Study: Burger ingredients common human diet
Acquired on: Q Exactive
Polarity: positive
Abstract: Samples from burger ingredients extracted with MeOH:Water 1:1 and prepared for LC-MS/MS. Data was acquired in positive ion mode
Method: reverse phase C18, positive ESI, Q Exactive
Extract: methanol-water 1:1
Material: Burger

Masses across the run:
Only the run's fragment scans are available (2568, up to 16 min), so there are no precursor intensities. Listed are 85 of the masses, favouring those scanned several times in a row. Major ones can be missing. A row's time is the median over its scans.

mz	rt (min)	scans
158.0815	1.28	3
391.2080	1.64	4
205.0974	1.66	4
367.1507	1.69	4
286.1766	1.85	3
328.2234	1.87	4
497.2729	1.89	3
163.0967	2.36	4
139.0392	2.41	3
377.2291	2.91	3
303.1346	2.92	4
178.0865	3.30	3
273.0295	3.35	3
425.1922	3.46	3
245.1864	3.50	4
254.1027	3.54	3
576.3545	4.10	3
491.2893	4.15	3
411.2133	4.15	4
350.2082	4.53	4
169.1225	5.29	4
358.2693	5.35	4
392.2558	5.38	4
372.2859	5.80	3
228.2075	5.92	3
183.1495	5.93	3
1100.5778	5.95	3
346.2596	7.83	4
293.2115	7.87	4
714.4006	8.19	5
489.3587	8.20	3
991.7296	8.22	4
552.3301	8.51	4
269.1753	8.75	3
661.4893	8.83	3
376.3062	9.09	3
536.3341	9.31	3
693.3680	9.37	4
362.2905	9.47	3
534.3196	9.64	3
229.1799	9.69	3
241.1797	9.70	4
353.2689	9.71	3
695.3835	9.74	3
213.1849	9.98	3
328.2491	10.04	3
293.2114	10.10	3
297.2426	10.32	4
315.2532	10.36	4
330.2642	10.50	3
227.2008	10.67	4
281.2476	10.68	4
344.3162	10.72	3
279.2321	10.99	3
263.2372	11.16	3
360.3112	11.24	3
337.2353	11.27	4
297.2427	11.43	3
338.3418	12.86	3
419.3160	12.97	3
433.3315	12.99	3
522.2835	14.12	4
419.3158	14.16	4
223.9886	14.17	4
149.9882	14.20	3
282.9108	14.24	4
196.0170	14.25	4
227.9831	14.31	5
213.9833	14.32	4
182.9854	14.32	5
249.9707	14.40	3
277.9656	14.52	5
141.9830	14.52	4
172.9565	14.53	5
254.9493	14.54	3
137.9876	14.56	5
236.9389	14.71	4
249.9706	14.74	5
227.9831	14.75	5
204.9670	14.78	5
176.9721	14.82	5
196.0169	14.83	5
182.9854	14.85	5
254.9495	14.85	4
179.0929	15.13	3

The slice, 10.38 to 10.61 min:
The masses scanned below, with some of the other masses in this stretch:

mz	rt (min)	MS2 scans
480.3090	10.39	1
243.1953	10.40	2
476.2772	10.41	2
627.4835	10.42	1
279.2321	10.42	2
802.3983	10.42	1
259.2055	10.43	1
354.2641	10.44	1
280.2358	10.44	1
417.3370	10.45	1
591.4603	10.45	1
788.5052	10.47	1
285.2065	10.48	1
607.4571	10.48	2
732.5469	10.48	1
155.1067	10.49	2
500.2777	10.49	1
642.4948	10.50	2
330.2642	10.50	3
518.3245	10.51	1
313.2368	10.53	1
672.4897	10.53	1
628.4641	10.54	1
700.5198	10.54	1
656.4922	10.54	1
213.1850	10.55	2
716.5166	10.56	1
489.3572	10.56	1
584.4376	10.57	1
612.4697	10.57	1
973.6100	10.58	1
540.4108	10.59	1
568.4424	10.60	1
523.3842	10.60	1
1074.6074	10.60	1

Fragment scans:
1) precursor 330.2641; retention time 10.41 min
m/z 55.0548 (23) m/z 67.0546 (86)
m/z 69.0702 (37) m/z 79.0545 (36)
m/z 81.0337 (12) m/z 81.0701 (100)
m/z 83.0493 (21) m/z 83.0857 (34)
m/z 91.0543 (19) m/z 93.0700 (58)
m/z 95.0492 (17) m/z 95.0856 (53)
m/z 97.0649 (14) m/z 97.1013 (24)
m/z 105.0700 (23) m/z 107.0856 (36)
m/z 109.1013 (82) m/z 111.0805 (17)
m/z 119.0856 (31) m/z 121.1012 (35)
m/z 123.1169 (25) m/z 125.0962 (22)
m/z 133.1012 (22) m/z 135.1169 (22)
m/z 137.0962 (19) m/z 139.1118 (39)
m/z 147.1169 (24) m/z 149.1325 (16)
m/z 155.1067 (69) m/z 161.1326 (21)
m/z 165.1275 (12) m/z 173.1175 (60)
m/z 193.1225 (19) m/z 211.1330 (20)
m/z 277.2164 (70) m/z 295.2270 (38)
Composition C18H36NO4+; not identified further. (p = 1.00).
Annotated peaks: 295.2270 C18H31O3+ (loss of H2O + NH3) | 277.2164 C18H29O2+ (loss of 2 H2O + NH3) | 173.1175 C9H17O3+ | 165.1275 C11H17O+ | 161.1326 C12H17+ | 155.1067 C9H15O2+ | 149.1325 C11H17+ | 147.1169 C11H15+ | 139.1118 C9H15O+ | 137.0962 C9H13O+ | 135.1169 C10H15+ | 133.1012 C10H13+ | 125.0962 C8H13O+ | 123.1169 C9H15+ | 121.1012 C9H13+ | 119.0856 C9H11+ | 111.0805 C7H11O+ | 109.1013 C8H13+ | 107.0856 C8H11+ | 105.0700 C8H9+ | 97.1013 C7H13+ | 97.0649 C6H9O+ | 95.0856 C7H11+ | 95.0492 C6H7O+ | 93.0700 C7H9+ | 91.0543 C7H7+ | 83.0857 C6H11+ | 83.0493 C5H7O+ | 81.0701 C6H9+ | 81.0337 C5H5O+ | 79.0545 C6H7+ | 69.0702 C5H9+ | 67.0546 C5H7+ | 55.0548 C4H7+

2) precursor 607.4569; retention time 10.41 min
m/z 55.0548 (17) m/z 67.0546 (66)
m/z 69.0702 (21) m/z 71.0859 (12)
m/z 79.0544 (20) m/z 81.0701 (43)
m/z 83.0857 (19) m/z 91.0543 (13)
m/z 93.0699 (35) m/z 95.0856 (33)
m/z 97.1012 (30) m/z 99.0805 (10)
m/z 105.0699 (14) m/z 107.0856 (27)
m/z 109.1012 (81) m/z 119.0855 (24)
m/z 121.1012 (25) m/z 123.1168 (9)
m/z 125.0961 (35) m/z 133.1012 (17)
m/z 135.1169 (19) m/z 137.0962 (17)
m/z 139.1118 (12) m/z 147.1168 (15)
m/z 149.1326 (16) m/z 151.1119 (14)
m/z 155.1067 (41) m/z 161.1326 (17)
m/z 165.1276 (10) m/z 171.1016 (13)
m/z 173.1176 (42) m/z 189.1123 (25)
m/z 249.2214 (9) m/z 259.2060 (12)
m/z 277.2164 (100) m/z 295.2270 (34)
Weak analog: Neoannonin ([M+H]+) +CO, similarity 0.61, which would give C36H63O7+. Candidate ion formulas, none certain: C36H63O7+ 0.86. Top candidate: [M+H]+ of C36H62O7. If C36H63O7+: fragment formulas: 295.2270 C18H31O3+, 277.2164 C18H29O2+, 259.2060 C18H27O+, 249.2214 C17H29O+, 189.1123 C9H17O4+, 173.1176 C9H17O3+, 171.1016 C9H15O3+, 165.1276 C11H17O+, 161.1326 C12H17+, 155.1067 C9H15O2+, 151.1119 C10H15O+, 149.1326 C11H17+, 147.1168 C11H15+, 139.1118 C9H15O+, 137.0962 C9H13O+, 135.1169 C10H15+, 133.1012 C10H13+, 125.0961 C8H13O+, 123.1168 C9H15+, 121.1012 C9H13+, 119.0855 C9H11+, 109.1012 C8H13+, 107.0856 C8H11+, 105.0699 C8H9+, 99.0805 C6H11O+, 97.1012 C7H13+, 95.0856 C7H11+, 93.0699 C7H9+, 91.0543 C7H7+, 83.0857 C6H11+, 81.0701 C6H9+, 79.0544 C6H7+, 71.0859 C5H11+, 69.0702 C5H9+, 67.0546 C5H7+, 55.0548 C4H7+.

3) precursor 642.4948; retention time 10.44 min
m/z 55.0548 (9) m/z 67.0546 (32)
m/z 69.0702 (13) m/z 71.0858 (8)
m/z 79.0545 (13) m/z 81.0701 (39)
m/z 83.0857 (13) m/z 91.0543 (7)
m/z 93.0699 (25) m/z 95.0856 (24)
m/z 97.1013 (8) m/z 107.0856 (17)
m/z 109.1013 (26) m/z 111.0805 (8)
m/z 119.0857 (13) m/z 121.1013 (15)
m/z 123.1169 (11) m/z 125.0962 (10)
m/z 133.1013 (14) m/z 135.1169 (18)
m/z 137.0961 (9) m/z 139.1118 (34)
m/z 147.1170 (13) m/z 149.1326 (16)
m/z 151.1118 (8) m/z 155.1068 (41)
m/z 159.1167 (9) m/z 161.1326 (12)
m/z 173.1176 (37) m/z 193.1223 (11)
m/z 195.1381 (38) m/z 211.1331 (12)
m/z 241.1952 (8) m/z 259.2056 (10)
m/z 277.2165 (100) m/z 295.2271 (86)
Candidate ion formulas, none certain: C36H68NO8+ 0.83. If C36H68NO8+: fragments: 295.2271 C18H31O3+, 277.2165 C18H29O2+, 259.2056 C18H27O+, 241.1952 C18H25+, 211.1331 C12H19O3+, 195.1381 C12H19O2+, 193.1223 C12H17O2+, 173.1176 C9H17O3+, 161.1326 C12H17+, 159.1167 C12H15+, 155.1068 C9H15O2+, 151.1118 C10H15O+, 149.1326 C11H17+, 147.1170 C11H15+, 139.1118 C9H15O+, 137.0961 C9H13O+, 135.1169 C10H15+, 133.1013 C10H13+, 125.0962 C8H13O+, 123.1169 C9H15+, 121.1013 C9H13+, 119.0857 C9H11+, 111.0805 C7H11O+, 109.1013 C8H13+, 107.0856 C8H11+, 97.1013 C7H13+, 95.0856 C7H11+, 93.0699 C7H9+, 91.0543 C7H7+, 83.0857 C6H11+, 81.0701 C6H9+, 79.0545 C6H7+, 71.0858 C5H11+, 69.0702 C5H9+, 67.0546 C5H7+, 55.0548 C4H7+.

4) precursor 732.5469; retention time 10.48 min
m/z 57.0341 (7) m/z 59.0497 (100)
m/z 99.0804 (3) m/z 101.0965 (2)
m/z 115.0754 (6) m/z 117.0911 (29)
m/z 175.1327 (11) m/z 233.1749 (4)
PPG (12), CC(O)COC(C)COC(C)COC(C)COC(C)COC(C)COC(C)COC(C)COC(C)COC(C)COC(C)COC(C)CO; C36H74O13, [M+NH4]+. No standard was run. (p = 0.95). Class: Organooxygen compounds.
Annotated peaks: 175.1327 C9H19O3+ | 117.0911 C6H13O2+ | 115.0754 C6H11O2+ | 59.0497 C3H7O+ | 57.0341 C3H5O+
Possible structures for C36H74O13 [M+NH4]+ (probability): PPG (12), CC(O)COC(C)COC(C)COC(C)COC(C)COC(C)COC(C)COC(C)COC(C)COC(C)COC(C)COC(C)CO (0.95) | none of these (0.05)

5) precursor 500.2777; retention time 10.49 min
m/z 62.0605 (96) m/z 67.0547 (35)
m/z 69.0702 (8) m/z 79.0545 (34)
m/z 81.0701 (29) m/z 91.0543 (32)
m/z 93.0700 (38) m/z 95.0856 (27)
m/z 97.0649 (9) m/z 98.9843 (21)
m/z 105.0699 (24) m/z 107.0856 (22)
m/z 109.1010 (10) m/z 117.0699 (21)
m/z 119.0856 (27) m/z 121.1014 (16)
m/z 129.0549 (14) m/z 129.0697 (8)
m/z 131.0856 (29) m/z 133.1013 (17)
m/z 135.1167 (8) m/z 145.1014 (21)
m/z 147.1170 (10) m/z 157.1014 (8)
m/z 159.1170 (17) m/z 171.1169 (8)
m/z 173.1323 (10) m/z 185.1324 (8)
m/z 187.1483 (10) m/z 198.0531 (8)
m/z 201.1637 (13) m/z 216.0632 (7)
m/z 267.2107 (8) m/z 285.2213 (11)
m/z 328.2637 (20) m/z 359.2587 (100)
Fragments are those of a lysophosphatidylethanolamine. Mass fits LPE 20:5, C25H42NO7P, as [M+H]+.
Annotated peaks: 359.2587 C23H35O3+ | 328.2637 C22H34NO+ | 285.2213 C20H29O+ | 267.2107 C20H27+ | 216.0632 C5H15NO6P+ | 201.1637 C15H21+ | 198.0531 C5H13NO5P+ | 187.1483 C14H19+ | 185.1324 C14H17+ | 173.1323 C13H17+ | 171.1169 C13H15+ | 159.1170 C12H15+ | 157.1014 C12H13+ | 147.1170 C11H15+ | 145.1014 C11H13+ | 135.1167 C10H15+ | 133.1013 C10H13+ | 131.0856 C10H11+ | 129.0697 C10H9+ | 129.0549 C6H9O3+ | 121.1014 C9H13+ | 119.0856 C9H11+ | 117.0699 C9H9+ | 109.1010 C8H13+ | 107.0856 C8H11+ | 105.0699 C8H9+ | 98.9843 H4O4P+ | 97.0649 C6H9O+ | 95.0856 C7H11+ | 93.0700 C7H9+ | 91.0543 C7H7+ | 81.0701 C6H9+ | 79.0545 C6H7+ | 69.0702 C5H9+ | 67.0547 C5H7+ | 62.0605 C2H8NO+

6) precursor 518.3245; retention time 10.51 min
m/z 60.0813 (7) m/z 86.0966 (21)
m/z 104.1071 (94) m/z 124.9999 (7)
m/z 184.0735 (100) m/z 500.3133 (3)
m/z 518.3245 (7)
Lipid: LPC 18:3 (C26H48NO7P, [M+H]+).
Annotated peaks: 518.3245 C26H49NO7P+ precursor | 184.0735 C5H15NO4P+ | 124.9999 C2H6O4P+ | 104.1071 C5H14NO+ | 86.0966 C5H12N+ | 60.0813 C3H10N+

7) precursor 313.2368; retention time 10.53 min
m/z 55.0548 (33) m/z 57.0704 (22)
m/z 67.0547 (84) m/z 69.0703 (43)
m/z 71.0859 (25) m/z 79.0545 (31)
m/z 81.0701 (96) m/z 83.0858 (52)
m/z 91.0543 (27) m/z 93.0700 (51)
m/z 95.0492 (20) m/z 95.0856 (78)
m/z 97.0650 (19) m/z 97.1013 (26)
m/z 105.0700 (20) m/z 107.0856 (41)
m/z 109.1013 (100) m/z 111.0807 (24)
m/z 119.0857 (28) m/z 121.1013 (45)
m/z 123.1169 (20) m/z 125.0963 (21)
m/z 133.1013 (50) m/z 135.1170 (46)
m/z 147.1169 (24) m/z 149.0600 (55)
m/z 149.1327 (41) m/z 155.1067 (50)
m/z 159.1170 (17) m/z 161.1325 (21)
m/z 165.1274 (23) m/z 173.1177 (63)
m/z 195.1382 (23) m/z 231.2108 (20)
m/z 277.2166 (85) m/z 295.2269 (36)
Level 3: related to FA 18:2;O, with +O (+15.9949 Da). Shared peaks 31, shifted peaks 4. Ion C18H33O4+, neutral C18H32O4. Likely change: an extra oxygen (hydroxylated or oxidized form). The scaffold is a hypothesis.
Annotated peaks: 295.2269 C18H31O3+ (loss of H2O) | 277.2166 C18H29O2+ (loss of 2 H2O) | 165.1274 C11H17O+ | 161.1325 C12H17+ | 159.1170 C12H15+ | 155.1067 C9H15O2+ | 149.1327 C11H17+ | 147.1169 C11H15+ | 135.1170 C10H15+ | 133.1013 C10H13+ | 125.0963 C8H13O+ | 123.1169 C9H15+ | 121.1013 C9H13+ | 119.0857 C9H11+ | 111.0807 C7H11O+ | 109.1013 C8H13+ | 107.0856 C8H11+ | 105.0700 C8H9+ | 97.1013 C7H13+ | 97.0650 C6H9O+ | 95.0856 C7H11+ | 95.0492 C6H7O+ | 93.0700 C7H9+ | 91.0543 C7H7+ | 83.0858 C6H11+ | 81.0701 C6H9+ | 79.0545 C6H7+ | 71.0859 C5H11+ | 69.0703 C5H9+ | 67.0547 C5H7+ | 57.0704 C4H9+ | 55.0548 C4H7+

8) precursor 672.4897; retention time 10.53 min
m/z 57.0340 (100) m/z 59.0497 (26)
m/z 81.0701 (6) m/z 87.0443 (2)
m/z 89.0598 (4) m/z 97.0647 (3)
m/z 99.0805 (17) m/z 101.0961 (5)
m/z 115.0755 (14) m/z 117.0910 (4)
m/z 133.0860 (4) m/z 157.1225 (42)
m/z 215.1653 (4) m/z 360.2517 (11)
Ion C33H70NO12+, likely [M+NH4]+ of C33H66O12; structure open. (p = 0.83).
Annotated peaks: 157.1225 C9H17O2+ | 133.0860 C6H13O3+ | 117.0910 C6H13O2+ | 115.0755 C6H11O2+ | 101.0961 C6H13O+ | 99.0805 C6H11O+ | 89.0598 C4H9O2+ | 81.0701 C6H9+ | 59.0497 C3H7O+ | 57.0340 C3H5O+
Possible structures for C33H66O12 [M+NH4]+ (probability): CC(O)COC(C)COC(C)COC(C)COC(C)COC(C)COC(C)COC(C)COC(C)COC(C)COCC1CO1 (in silico) (0.05) | C=CCOCC(C)OCC(C)OCC(C)OCC(C)OCC(C)OCC(C)OCC(C)OCC(C)OCCOCCOCCO (in silico) (0.05) | none of these (0.90)

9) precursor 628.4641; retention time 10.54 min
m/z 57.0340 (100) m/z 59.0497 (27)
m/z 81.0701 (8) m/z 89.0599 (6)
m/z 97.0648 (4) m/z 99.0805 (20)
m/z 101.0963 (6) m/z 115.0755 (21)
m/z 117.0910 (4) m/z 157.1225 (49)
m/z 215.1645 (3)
Ion C31H66NO11+, likely [M+NH4]+ of C31H62O11; structure open. (p = 0.84).
Annotated peaks: 157.1225 C9H17O2+ | 117.0910 C6H13O2+ | 115.0755 C6H11O2+ | 101.0963 C6H13O+ | 99.0805 C6H11O+ | 89.0599 C4H9O2+ | 81.0701 C6H9+ | 59.0497 C3H7O+ | 57.0340 C3H5O+

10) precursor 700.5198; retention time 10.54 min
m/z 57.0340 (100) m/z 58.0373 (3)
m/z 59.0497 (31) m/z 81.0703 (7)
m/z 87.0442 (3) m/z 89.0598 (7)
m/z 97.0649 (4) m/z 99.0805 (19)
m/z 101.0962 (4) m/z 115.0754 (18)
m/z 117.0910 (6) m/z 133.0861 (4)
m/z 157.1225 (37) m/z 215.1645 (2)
Ion C35H74NO12+, likely [M+NH4]+ of C35H70O12; structure open. (p = 0.81).
Annotated peaks: 157.1225 C9H17O2+ | 117.0910 C6H13O2+ | 115.0754 C6H11O2+ | 101.0962 C6H13O+ | 99.0805 C6H11O+ | 89.0598 C4H9O2+ | 81.0703 C6H9+ | 59.0497 C3H7O+ | 57.0340 C3H5O+

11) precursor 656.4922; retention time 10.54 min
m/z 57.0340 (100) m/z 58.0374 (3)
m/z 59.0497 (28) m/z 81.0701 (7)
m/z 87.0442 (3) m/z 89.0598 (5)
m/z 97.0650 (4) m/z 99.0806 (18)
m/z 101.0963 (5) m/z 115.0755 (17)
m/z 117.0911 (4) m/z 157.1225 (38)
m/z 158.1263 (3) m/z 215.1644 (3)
Ion C33H70NO11+, likely [M+NH4]+ of C33H66O11; structure open. (p = 0.96). Class: Organooxygen compounds.
Annotated peaks: 157.1225 C9H17O2+ | 115.0755 C6H11O2+ | 101.0963 C6H13O+ | 99.0806 C6H11O+ | 89.0598 C4H9O2+ | 81.0701 C6H9+ | 59.0497 C3H7O+ | 57.0340 C3H5O+
Possible structures for C33H66O11 [M+NH4]+ (probability): C=CCOCC(C)OCC(C)OCC(C)OCC(C)OCC(C)OCC(C)OCC(C)OCC(C)OCC(C)OCC(C)O (in silico) (0.10) | C=CCOC(C)COC(C)COC(C)COC(C)COC(C)COC(C)COC(C)COC(C)COC(C)COC(C)CO (in silico) (0.08) | CCC(C)(C)C(=O)OCC(C)OCC(C)OCC(C)OCC(C)OCC(C)OCC(C)OCC(C)OCC(C)OCC(C)O (0.03) | C=CCOCCCOCCCOCCCOCCCOCCCOCCCOCCCOCCCOCCCOCC(C)O (0.03) | none of these (0.76)

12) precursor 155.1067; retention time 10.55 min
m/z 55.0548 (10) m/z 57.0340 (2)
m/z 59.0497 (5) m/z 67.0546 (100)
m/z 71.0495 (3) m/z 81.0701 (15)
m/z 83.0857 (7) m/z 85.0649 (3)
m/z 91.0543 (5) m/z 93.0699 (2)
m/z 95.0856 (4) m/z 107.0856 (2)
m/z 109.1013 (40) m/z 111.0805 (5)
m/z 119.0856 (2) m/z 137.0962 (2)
Composition C9H15O2+; not identified further. (p = 1.00).
Annotated peaks: 111.0805 C7H11O+ (loss of C2H4O) | 109.1013 C8H13+ (loss of CH2O2) | 91.0543 C7H7+ | 83.0857 C6H11+ (loss of C3H4O2) | 81.0701 C6H9+ (loss of C3H6O2) | 67.0546 C5H7+ (loss of C4H8O2) | 59.0497 C3H7O+ (loss of C6H8O) | 55.0548 C4H7+

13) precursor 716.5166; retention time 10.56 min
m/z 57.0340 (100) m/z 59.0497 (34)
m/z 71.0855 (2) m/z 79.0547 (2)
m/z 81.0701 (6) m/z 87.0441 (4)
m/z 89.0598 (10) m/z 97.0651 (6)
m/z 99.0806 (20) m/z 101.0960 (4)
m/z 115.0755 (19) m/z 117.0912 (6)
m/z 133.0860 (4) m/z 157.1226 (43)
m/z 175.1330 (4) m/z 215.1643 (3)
Tentative composition C35H74NO13+. (p = 0.66).
Annotated peaks: 157.1226 C9H17O2+ | 133.0860 C6H13O3+ | 117.0912 C6H13O2+ | 115.0755 C6H11O2+ | 101.0960 C6H13O+ | 99.0806 C6H11O+ | 97.0651 C6H9O+ | 89.0598 C4H9O2+ | 81.0701 C6H9+ | 59.0497 C3H7O+ | 57.0340 C3H5O+

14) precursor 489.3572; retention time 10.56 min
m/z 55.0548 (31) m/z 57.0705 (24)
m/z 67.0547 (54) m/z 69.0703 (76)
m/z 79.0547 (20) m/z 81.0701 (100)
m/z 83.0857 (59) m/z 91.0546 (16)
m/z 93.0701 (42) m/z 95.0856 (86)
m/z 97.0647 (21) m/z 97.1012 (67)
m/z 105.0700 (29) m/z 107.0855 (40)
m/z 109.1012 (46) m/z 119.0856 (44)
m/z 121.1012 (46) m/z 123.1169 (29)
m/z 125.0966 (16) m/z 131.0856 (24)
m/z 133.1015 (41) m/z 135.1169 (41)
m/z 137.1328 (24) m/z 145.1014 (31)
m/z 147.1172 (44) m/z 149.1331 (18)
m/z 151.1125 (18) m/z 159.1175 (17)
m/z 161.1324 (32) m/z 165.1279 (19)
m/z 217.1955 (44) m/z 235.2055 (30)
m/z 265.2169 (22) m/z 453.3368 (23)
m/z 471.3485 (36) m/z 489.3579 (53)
Composition C30H49O5+; not identified further. (p = 1.00).
Annotated peaks: 489.3579 C30H49O5+ precursor | 471.3485 C30H47O4+ (loss of H2O) | 453.3368 C30H45O3+ (loss of 2 H2O) | 265.2169 C17H29O2+ | 235.2055 C16H27O+ | 217.1955 C16H25+ | 165.1279 C11H17O+ | 161.1324 C12H17+ | 159.1175 C12H15+ | 151.1125 C10H15O+ | 149.1331 C11H17+ | 147.1172 C11H15+ | 145.1014 C11H13+ | 137.1328 C10H17+ | 135.1169 C10H15+ | 133.1015 C10H13+ | 131.0856 C10H11+ | 125.0966 C8H13O+ | 123.1169 C9H15+ | 121.1012 C9H13+ | 119.0856 C9H11+ | 109.1012 C8H13+ | 107.0855 C8H11+ | 105.0700 C8H9+ | 97.1012 C7H13+ | 97.0647 C6H9O+ | 95.0856 C7H11+ | 93.0701 C7H9+ | 91.0546 C7H7+ | 83.0857 C6H11+ | 81.0701 C6H9+ | 79.0547 C6H7+ | 69.0703 C5H9+ | 67.0547 C5H7+ | 57.0705 C4H9+ | 55.0548 C4H7+

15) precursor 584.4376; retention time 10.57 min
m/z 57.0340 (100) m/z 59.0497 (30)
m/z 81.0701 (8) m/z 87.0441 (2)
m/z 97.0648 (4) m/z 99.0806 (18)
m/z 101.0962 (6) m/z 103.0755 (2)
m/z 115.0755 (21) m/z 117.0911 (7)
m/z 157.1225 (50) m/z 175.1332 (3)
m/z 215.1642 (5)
Ion C29H62NO10+, likely [M+NH4]+ of C29H58O10; structure open. (p = 0.87).
Annotated peaks: 215.1642 C12H23O3+ | 157.1225 C9H17O2+ | 117.0911 C6H13O2+ | 115.0755 C6H11O2+ | 101.0962 C6H13O+ | 99.0806 C6H11O+ | 97.0648 C6H9O+ | 81.0701 C6H9+ | 59.0497 C3H7O+ | 57.0340 C3H5O+
Possible structures for C29H58O10 [M+NH4]+ (probability): C=COC(C)COC(C)COC(C)COC(C)COC(C)COC(C)COC(C)COC(C)COC(C)CO (0.14) | C=COCC(C)OCC(C)OCC(C)OCC(C)OCC(C)OCC(C)OCC(C)OCC(C)OCC(C)O (in silico) (0.03) | none of these (0.83)

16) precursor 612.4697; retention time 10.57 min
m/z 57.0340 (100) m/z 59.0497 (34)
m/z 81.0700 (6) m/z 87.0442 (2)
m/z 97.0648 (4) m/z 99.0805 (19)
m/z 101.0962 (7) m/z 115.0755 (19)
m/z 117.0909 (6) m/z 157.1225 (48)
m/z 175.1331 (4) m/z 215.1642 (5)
Candidate ion formulas, none certain: C31H66NO10+ 0.23. Low-mass fragments fit 157.1225 C9H17O2+, 117.0909 C6H13O2+, 115.0755 C6H11O2+, 101.0962 C6H13O+, 99.0805 C6H11O+, 81.0700 C6H9+, 59.0497 C3H7O+, 57.0340 C3H5O+.

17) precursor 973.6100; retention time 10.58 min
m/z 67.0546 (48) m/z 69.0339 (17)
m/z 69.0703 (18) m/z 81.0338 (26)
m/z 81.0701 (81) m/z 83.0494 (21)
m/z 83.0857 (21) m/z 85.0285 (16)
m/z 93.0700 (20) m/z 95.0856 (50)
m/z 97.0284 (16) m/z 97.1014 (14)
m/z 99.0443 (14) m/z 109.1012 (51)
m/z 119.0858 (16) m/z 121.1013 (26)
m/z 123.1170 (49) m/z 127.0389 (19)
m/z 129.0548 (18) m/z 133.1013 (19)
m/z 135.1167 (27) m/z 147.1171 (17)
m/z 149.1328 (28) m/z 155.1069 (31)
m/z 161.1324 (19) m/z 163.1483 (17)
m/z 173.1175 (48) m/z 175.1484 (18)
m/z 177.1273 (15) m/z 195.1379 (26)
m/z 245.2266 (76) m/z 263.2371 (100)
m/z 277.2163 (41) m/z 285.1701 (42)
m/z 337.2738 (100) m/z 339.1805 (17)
Low-mass fragments fit 173.1175 C9H17O3+, 163.1483 C12H19+, 161.1324 C12H17+, 155.1069 C9H15O2+, 149.1328 C11H17+, 147.1171 C11H15+, 135.1167 C10H15+, 133.1013 C10H13+, 129.0548 C6H9O3+, 127.0389 C6H7O3+, 123.1170 C9H15+, 121.1013 C9H13+, 119.0858 C9H11+, 109.1012 C8H13+, 99.0443 C5H7O2+, 97.1014 C7H13+, 97.0284 C5H5O2+, 95.0856 C7H11+, 93.0700 C7H9+, 85.0285 C4H5O2+, 83.0857 C6H11+, 83.0494 C5H7O+, 81.0701 C6H9+, 81.0338 C5H5O+, 69.0703 C5H9+, 69.0339 C4H5O+, 67.0546 C5H7+.

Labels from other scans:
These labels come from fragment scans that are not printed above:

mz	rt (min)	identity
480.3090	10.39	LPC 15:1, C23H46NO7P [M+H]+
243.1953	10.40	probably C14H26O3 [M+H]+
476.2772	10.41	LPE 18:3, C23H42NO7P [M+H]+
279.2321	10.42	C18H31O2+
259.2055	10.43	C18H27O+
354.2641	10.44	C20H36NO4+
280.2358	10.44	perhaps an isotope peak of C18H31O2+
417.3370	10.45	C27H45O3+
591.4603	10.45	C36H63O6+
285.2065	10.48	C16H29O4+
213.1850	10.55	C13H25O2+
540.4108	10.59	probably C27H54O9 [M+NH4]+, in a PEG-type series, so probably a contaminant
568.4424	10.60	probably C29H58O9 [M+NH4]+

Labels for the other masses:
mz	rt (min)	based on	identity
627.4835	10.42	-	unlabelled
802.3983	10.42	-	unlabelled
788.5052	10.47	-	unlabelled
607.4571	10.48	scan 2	unlabelled
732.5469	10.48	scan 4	PPG (12), C36H74O13 [M+NH4]+, usually a lab contaminant
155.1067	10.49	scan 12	C9H15O2+
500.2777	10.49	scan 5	LPE 20:5, C25H42NO7P [M+H]+
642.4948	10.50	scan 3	unlabelled
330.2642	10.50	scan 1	C18H36NO4+
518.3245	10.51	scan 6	LPC 18:3, C26H48NO7P [M+H]+
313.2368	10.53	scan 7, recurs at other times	C18H33O4+ (perhaps background, or a peak's tail)
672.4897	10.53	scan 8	probably C33H66O12 [M+NH4]+, in a PEG-type series, so probably a contaminant
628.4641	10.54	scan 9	probably C31H62O11 [M+NH4]+, in a PEG-type series, so probably a contaminant
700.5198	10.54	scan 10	probably C35H70O12 [M+NH4]+
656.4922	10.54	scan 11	probably C33H66O11 [M+NH4]+
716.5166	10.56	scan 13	tentatively C35H74NO13+, in a PEG-type series, so probably a contaminant
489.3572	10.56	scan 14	C30H49O5+
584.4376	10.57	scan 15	probably C29H58O10 [M+NH4]+, in a PEG-type series, so probably a contaminant
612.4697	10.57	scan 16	unlabelled
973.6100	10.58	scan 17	unlabelled
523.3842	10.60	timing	probably [M+H]+ of the molecule that gives 540.4108 (C27H54O9), in a PEG-type series, so probably a contaminant
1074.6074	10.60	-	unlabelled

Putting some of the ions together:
- At 10.59 min, 2 masses probably come from one molecule, C27H54O9, in a PEG-type series, so probably a contaminant: 540.4108 [M+NH4]+ and 523.3842 [M+H]+.